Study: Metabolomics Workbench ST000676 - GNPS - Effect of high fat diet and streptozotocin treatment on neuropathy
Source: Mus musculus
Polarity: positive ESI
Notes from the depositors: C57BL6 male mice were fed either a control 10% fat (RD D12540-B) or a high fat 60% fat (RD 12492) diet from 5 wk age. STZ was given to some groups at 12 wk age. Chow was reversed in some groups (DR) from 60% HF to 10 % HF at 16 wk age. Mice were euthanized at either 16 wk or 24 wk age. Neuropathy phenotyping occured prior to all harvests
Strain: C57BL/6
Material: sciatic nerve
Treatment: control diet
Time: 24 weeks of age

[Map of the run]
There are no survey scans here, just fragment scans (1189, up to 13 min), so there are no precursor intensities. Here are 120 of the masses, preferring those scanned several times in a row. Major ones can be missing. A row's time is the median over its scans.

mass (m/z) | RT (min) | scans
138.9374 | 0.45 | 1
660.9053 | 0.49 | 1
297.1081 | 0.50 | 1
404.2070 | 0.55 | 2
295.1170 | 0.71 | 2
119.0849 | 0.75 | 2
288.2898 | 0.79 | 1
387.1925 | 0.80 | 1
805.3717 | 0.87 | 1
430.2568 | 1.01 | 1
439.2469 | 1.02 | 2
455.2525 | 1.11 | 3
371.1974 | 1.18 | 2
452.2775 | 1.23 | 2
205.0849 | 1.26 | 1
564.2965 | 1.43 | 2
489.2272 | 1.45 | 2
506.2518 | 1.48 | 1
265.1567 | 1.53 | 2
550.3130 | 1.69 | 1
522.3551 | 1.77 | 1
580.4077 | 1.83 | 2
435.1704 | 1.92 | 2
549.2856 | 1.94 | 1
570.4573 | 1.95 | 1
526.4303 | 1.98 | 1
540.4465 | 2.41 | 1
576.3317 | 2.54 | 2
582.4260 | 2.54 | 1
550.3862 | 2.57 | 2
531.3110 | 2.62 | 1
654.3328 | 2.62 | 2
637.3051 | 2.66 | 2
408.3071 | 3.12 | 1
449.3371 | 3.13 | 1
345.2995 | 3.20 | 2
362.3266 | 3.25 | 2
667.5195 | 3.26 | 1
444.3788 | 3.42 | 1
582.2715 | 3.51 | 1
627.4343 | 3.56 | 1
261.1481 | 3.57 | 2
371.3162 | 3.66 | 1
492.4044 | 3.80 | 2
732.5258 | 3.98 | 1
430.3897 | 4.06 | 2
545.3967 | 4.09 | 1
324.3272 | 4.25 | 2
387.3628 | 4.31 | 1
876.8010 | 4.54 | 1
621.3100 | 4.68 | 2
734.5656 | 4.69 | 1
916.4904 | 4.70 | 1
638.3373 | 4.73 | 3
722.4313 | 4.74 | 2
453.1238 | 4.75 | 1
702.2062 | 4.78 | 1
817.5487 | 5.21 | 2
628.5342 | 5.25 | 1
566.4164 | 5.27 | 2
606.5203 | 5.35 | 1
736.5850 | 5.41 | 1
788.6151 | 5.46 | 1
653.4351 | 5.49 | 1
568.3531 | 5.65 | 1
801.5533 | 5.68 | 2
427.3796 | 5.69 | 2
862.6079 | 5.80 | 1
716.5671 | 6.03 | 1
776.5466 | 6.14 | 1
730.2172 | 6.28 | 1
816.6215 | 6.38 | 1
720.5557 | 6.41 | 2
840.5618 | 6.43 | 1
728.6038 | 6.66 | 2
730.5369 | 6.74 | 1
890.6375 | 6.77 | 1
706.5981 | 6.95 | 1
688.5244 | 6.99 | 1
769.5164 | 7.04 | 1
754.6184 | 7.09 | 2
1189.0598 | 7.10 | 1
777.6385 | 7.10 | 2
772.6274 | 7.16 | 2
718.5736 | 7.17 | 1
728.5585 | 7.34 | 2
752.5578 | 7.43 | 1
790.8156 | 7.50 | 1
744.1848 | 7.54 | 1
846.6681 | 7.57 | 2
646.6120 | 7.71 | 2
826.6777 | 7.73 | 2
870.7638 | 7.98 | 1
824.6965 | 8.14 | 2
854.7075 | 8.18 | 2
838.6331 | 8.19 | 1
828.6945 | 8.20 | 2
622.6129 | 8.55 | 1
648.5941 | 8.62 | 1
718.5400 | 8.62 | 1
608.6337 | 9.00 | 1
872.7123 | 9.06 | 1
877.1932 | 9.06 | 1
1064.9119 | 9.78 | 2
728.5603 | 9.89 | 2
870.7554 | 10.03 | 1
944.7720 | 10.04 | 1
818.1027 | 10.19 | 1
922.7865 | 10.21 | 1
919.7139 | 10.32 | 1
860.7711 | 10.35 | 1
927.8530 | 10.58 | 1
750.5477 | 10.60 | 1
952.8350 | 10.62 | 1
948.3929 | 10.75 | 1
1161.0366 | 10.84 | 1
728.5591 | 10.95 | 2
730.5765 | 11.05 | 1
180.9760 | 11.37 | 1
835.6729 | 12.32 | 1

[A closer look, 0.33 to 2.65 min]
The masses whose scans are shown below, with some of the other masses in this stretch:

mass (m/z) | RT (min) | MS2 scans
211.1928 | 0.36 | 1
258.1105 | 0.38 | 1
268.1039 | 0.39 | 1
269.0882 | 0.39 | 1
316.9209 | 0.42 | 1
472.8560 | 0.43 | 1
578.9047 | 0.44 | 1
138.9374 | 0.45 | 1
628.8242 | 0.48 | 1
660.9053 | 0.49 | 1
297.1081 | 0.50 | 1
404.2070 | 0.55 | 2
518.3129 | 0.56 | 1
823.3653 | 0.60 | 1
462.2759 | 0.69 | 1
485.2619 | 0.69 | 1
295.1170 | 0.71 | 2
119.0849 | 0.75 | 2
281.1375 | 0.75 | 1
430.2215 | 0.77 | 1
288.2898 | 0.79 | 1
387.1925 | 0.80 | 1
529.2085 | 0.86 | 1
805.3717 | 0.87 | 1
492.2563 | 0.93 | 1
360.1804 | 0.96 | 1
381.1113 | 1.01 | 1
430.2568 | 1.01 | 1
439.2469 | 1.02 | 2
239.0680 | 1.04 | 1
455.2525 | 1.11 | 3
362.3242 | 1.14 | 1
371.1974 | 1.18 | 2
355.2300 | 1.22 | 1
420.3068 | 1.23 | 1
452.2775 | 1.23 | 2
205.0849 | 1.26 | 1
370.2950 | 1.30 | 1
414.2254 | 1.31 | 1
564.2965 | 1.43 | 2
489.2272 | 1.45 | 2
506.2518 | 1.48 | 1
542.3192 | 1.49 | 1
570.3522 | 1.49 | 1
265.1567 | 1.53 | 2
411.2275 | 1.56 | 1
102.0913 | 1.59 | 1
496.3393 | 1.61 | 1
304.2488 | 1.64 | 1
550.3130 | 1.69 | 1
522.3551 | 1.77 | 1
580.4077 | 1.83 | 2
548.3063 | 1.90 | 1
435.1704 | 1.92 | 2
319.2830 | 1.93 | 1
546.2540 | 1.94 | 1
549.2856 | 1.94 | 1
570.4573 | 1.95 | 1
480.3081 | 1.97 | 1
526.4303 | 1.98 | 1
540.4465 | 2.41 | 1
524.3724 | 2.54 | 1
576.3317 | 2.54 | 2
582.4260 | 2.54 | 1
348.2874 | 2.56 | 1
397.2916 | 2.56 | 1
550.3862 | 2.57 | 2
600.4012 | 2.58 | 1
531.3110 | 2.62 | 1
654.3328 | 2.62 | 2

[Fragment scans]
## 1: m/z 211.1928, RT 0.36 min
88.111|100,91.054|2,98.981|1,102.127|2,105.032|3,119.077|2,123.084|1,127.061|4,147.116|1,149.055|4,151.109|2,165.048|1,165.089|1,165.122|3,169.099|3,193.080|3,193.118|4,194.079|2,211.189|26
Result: Formula candidates: C11H23N4+ 0.09.

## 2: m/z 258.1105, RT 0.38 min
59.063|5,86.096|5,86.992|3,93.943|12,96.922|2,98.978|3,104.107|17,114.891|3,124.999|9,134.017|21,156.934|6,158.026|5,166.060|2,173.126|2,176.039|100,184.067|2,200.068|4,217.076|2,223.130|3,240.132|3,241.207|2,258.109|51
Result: Tentative composition C8H21NO6P+. Some main peaks are unassigned, so the spectrum may be mixed.

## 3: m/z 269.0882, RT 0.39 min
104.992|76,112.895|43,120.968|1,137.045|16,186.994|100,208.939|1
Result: Tentative composition C10H13N4O5+.

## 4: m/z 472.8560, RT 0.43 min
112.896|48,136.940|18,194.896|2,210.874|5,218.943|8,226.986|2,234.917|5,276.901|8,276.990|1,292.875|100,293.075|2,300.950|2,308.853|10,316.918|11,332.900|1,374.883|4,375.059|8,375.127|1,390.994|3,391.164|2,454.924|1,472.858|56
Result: Likely inorganic or metal-containing ion. (p = 0.80)

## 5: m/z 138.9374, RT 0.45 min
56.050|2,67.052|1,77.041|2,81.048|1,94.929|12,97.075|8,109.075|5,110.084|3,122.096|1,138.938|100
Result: Composition C4HClNaS+; not identified further.

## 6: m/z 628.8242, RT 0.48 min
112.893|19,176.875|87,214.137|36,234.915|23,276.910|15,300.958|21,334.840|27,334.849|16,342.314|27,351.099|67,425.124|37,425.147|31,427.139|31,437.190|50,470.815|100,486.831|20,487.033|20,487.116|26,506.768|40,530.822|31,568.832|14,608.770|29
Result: Likely inorganic or metal-containing ion. A better scan would help confirm this. (p = 0.78)

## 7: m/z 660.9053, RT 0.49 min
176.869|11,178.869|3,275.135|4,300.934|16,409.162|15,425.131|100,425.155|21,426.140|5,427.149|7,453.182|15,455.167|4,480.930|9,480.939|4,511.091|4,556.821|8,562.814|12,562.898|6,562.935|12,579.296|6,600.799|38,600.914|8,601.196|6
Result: Likely inorganic or metal-containing ion. A better scan would help confirm this. (p = 0.69)

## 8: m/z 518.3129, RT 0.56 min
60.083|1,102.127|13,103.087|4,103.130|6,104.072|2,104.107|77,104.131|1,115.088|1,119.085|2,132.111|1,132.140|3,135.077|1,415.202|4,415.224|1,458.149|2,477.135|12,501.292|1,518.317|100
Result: Small ions: 104.107 C5H14NO+, 103.087 C4H11N2O+, 102.127 C6H16N+.

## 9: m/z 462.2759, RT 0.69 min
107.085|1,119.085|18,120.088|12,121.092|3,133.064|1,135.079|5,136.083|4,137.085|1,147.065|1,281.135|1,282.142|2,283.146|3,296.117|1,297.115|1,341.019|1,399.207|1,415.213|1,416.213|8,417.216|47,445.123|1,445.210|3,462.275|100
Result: Losses from the precursor: C2H7N to 417.216. Small ions: 119.085 C9H11+.

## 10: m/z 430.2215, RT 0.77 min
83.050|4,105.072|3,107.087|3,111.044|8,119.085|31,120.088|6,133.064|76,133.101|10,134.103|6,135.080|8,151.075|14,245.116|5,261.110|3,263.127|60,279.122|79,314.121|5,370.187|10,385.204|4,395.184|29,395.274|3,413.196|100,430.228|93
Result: Losses from the precursor: H2O + NH3 to 395.184. Small ions: 133.101 C10H13+, 119.085 C9H11+.

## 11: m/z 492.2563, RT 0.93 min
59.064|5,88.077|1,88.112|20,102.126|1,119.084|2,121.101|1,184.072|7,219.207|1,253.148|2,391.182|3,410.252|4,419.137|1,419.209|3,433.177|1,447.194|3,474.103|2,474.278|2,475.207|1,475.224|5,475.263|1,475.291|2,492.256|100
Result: Small ions: 119.084 C9H11+, 88.112 C5H14N+.

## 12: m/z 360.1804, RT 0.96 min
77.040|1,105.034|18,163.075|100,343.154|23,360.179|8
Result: [M+NH4]+ of C20H22O5; a weak lead is Di(propylene glycol) dibenzoate, CC(COCC(C)OC(=O)c1ccccc1)OC(=O)c1ccccc1 or something close to it. (p = 0.58).
Peak assignments: 105.034 = C7H5O+; 163.075 = C10H11O2+; 343.154 = C20H23O5+ (NH3 lost); 360.179 = C20H26NO5+ (precursor)
Candidates for C20H22O5 [M+NH4]+, with the chance of each: Di(propylene glycol) dibenzoate, CC(COCC(C)OC(=O)c1ccccc1)OC(=O)c1ccccc1: 0.40; 3-(3-benzoyloxypropoxy)propyl benzoate, O=C(OCCCOCCCOC(=O)c1ccccc1)c1ccccc1: 0.08; 2-(2-benzoyloxypropoxy)propyl benzoate, CC(COC(=O)c1ccccc1)OCC(C)OC(=O)c1ccccc1: 0.04; 2-(1-benzoyloxypropan-2-yloxy)propyl benzoate, CC(COC(=O)c1ccccc1)OC(C)COC(=O)c1ccccc1: 0.03; none of these: 0.45

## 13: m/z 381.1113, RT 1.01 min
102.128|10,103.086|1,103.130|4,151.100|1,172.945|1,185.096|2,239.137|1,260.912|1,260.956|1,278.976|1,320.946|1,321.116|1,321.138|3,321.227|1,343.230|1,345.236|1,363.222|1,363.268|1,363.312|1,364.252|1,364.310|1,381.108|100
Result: Comes out with scan 12, and together they fit one molecule, C20H22O5, as [M+NH4]+ there and [M+K]+ here. That would make the ion C20H22KO5+.

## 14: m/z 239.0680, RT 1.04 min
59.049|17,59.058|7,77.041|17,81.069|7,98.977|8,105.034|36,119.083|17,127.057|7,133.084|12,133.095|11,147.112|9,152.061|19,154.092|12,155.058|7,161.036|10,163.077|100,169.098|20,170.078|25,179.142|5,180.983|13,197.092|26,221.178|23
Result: Small ions: 147.112 C6H15N2O2+, 81.069 C6H9+, 59.049 C3H7O+.

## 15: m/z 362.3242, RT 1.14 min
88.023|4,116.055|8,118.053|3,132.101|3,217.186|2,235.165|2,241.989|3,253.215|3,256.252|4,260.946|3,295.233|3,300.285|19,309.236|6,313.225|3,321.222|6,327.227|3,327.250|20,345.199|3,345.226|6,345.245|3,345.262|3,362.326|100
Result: Tentative composition C20H44NO4+. A better scan would help confirm this.

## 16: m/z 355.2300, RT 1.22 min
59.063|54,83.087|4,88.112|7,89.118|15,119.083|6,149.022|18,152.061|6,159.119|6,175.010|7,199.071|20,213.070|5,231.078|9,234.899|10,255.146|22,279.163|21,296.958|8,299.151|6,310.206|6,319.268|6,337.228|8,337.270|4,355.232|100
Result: Losses from the precursor: CH3NO to 310.206. Small ions: 88.112 C5H14N+.

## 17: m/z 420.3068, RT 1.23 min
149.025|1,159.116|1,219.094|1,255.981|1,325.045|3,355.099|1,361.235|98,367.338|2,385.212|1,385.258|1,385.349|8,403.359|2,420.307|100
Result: Ion C23H43NNaO4+, likely [M+Na]+ of C23H43NO4; structure open. (p = 0.88). Likely class: Fatty Acyls.
Peak assignments: 361.235 = C20H34NaO4+ (C3H9N lost); 420.307 = C23H43NNaO4+ (precursor)

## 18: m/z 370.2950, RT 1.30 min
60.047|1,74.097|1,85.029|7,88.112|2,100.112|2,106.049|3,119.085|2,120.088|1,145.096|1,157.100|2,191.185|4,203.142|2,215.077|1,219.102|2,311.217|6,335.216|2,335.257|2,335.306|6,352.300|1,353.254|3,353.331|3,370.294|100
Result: Tentative composition C21H40NO4+.

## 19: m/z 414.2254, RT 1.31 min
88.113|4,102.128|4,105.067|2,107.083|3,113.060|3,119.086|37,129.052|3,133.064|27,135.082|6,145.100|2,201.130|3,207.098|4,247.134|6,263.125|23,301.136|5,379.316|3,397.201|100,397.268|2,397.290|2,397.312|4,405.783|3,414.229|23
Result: Ion C24H32NO5+, likely [M+NH4]+ of C24H28O5; structure open. (p = 0.85).
Peak assignments: 119.086 = C9H11+; 133.064 = C9H9O+; 397.201 = C24H29O5+ (NH3 lost); 414.229 = C24H32NO5+ (precursor)

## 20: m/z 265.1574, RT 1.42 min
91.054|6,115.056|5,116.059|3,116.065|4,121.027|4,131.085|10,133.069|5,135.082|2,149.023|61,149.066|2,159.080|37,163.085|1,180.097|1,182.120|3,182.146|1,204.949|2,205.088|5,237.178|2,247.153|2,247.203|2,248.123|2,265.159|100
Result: Small ions: 131.085 C10H11+, 91.054 C7H7+.

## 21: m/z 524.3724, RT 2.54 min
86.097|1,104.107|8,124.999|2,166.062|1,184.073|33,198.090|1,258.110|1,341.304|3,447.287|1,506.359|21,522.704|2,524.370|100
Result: Lipid: LPC 18:0 (C26H54NO7P, [M+H]+).
Peak assignments: 104.107 = C5H14NO+; 124.999 = C2H6O4P+; 184.073 = C5H15NO4P+; 341.304 = C21H41O3+; 506.359 = C26H53NO6P+ (H2O lost); 524.370 = C26H55NO7P+ (precursor)

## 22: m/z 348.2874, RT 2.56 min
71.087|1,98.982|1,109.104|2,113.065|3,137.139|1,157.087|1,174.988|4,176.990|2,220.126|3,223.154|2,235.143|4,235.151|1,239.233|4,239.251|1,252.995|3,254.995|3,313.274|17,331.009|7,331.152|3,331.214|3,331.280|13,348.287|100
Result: Composition C20H39NNaO2+; not identified further. Another ion of the same compound would help confirm this.

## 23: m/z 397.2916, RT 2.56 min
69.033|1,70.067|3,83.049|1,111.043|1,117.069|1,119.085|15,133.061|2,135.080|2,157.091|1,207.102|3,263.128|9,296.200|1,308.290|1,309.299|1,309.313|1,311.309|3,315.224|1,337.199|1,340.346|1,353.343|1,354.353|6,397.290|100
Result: Small ions: 119.085 C9H11+, 117.069 C9H9+.

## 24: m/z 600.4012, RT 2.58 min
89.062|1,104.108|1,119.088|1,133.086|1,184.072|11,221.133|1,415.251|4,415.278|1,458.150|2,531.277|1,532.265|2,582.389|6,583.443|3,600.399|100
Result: Formula candidates: C30H60NNaO7P+ 0.61; C39H54NO4+ 0.33. The first would be C30H60NO7P as [M+Na]+. Under C30H60NNaO7P+: peaks explained: 582.389 C30H58NNaO6P+, 415.278 C19H44O7P+, 221.133 C17H17+. Losses from the precursor: H2O to 582.389.

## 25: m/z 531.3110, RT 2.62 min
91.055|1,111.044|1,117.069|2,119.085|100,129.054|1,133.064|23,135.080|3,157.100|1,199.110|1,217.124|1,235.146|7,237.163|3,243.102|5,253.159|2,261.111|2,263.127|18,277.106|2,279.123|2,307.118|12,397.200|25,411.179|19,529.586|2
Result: Formula candidates: C34H43O5+ 0.43. Small ions: 119.085 C9H11+.

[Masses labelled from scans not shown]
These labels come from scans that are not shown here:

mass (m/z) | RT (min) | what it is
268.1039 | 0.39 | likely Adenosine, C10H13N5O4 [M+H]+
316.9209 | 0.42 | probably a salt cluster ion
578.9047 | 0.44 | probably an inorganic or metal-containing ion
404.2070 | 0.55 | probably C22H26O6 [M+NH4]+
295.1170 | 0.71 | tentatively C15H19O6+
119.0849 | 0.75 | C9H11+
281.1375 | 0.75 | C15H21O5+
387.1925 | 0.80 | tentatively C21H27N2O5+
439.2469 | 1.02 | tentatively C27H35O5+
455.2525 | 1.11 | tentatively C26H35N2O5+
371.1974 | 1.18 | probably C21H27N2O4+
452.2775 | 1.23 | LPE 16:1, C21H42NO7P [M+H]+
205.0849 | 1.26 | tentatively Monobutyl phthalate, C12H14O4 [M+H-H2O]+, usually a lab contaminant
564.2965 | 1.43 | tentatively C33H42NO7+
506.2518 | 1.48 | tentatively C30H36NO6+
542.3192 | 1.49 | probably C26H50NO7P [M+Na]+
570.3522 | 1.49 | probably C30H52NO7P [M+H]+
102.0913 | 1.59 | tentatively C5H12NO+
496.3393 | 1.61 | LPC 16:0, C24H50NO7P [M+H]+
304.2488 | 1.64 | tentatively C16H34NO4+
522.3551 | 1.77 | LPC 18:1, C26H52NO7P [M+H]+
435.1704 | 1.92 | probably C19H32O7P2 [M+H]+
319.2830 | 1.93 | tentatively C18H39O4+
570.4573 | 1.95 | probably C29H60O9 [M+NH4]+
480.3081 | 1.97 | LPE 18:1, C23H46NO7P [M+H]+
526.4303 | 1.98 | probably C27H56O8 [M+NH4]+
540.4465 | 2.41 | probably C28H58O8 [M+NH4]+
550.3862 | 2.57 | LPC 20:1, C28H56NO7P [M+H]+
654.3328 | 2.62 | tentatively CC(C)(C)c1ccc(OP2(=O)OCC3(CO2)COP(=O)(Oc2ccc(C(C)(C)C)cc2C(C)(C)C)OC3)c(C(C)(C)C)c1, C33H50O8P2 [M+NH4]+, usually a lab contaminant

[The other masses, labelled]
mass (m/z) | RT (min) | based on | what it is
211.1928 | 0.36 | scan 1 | not assigned
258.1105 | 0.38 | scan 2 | tentatively C8H21NO6P+ (the spectrum may be mixed)
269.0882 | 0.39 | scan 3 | tentatively C10H13N4O5+
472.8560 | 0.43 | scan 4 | probably an inorganic or metal-containing ion
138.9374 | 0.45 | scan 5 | probably C4HClNaS+
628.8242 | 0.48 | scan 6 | probably an inorganic or metal-containing ion
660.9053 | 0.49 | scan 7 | probably an inorganic or metal-containing ion
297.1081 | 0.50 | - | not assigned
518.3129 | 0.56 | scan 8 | not assigned
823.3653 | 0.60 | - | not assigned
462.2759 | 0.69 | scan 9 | not assigned
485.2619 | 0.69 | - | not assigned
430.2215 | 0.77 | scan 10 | not assigned
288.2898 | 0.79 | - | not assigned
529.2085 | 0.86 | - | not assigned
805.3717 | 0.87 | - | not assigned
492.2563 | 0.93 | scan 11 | not assigned
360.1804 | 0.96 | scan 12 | tentatively Di(propylene glycol) dibenzoate or an isomer, C20H22O5 [M+NH4]+, usually a lab contaminant
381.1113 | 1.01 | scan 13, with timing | probably [M+K]+ of the molecule that gives 360.1804 (tentatively Di(propylene glycol) dibenzoate or an isomer), usually a lab contaminant
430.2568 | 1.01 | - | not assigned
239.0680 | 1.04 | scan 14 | not assigned
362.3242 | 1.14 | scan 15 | tentatively C20H44NO4+
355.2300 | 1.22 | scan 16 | not assigned
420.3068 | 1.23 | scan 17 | probably C23H43NO4 [M+Na]+
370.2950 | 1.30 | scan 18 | tentatively C21H40NO4+
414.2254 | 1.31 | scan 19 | probably C24H28O5 [M+NH4]+
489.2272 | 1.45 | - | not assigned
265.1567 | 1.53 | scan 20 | not assigned
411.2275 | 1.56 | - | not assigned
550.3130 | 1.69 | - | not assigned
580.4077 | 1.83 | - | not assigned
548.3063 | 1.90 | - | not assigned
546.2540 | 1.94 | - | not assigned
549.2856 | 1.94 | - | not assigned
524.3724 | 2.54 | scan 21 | LPC 18:0, C26H54NO7P [M+H]+
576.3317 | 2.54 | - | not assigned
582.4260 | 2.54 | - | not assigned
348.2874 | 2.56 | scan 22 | probably C20H39NNaO2+
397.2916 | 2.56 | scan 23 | not assigned
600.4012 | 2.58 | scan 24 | not assigned
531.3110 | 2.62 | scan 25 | not assigned

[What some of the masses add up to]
- At 0.96 min, 2 masses probably come from one molecule, tentatively Di(propylene glycol) dibenzoate or an isomer (C20H22O5), usually a lab contaminant: 360.1804 [M+NH4]+ and 381.1113 [M+K]+.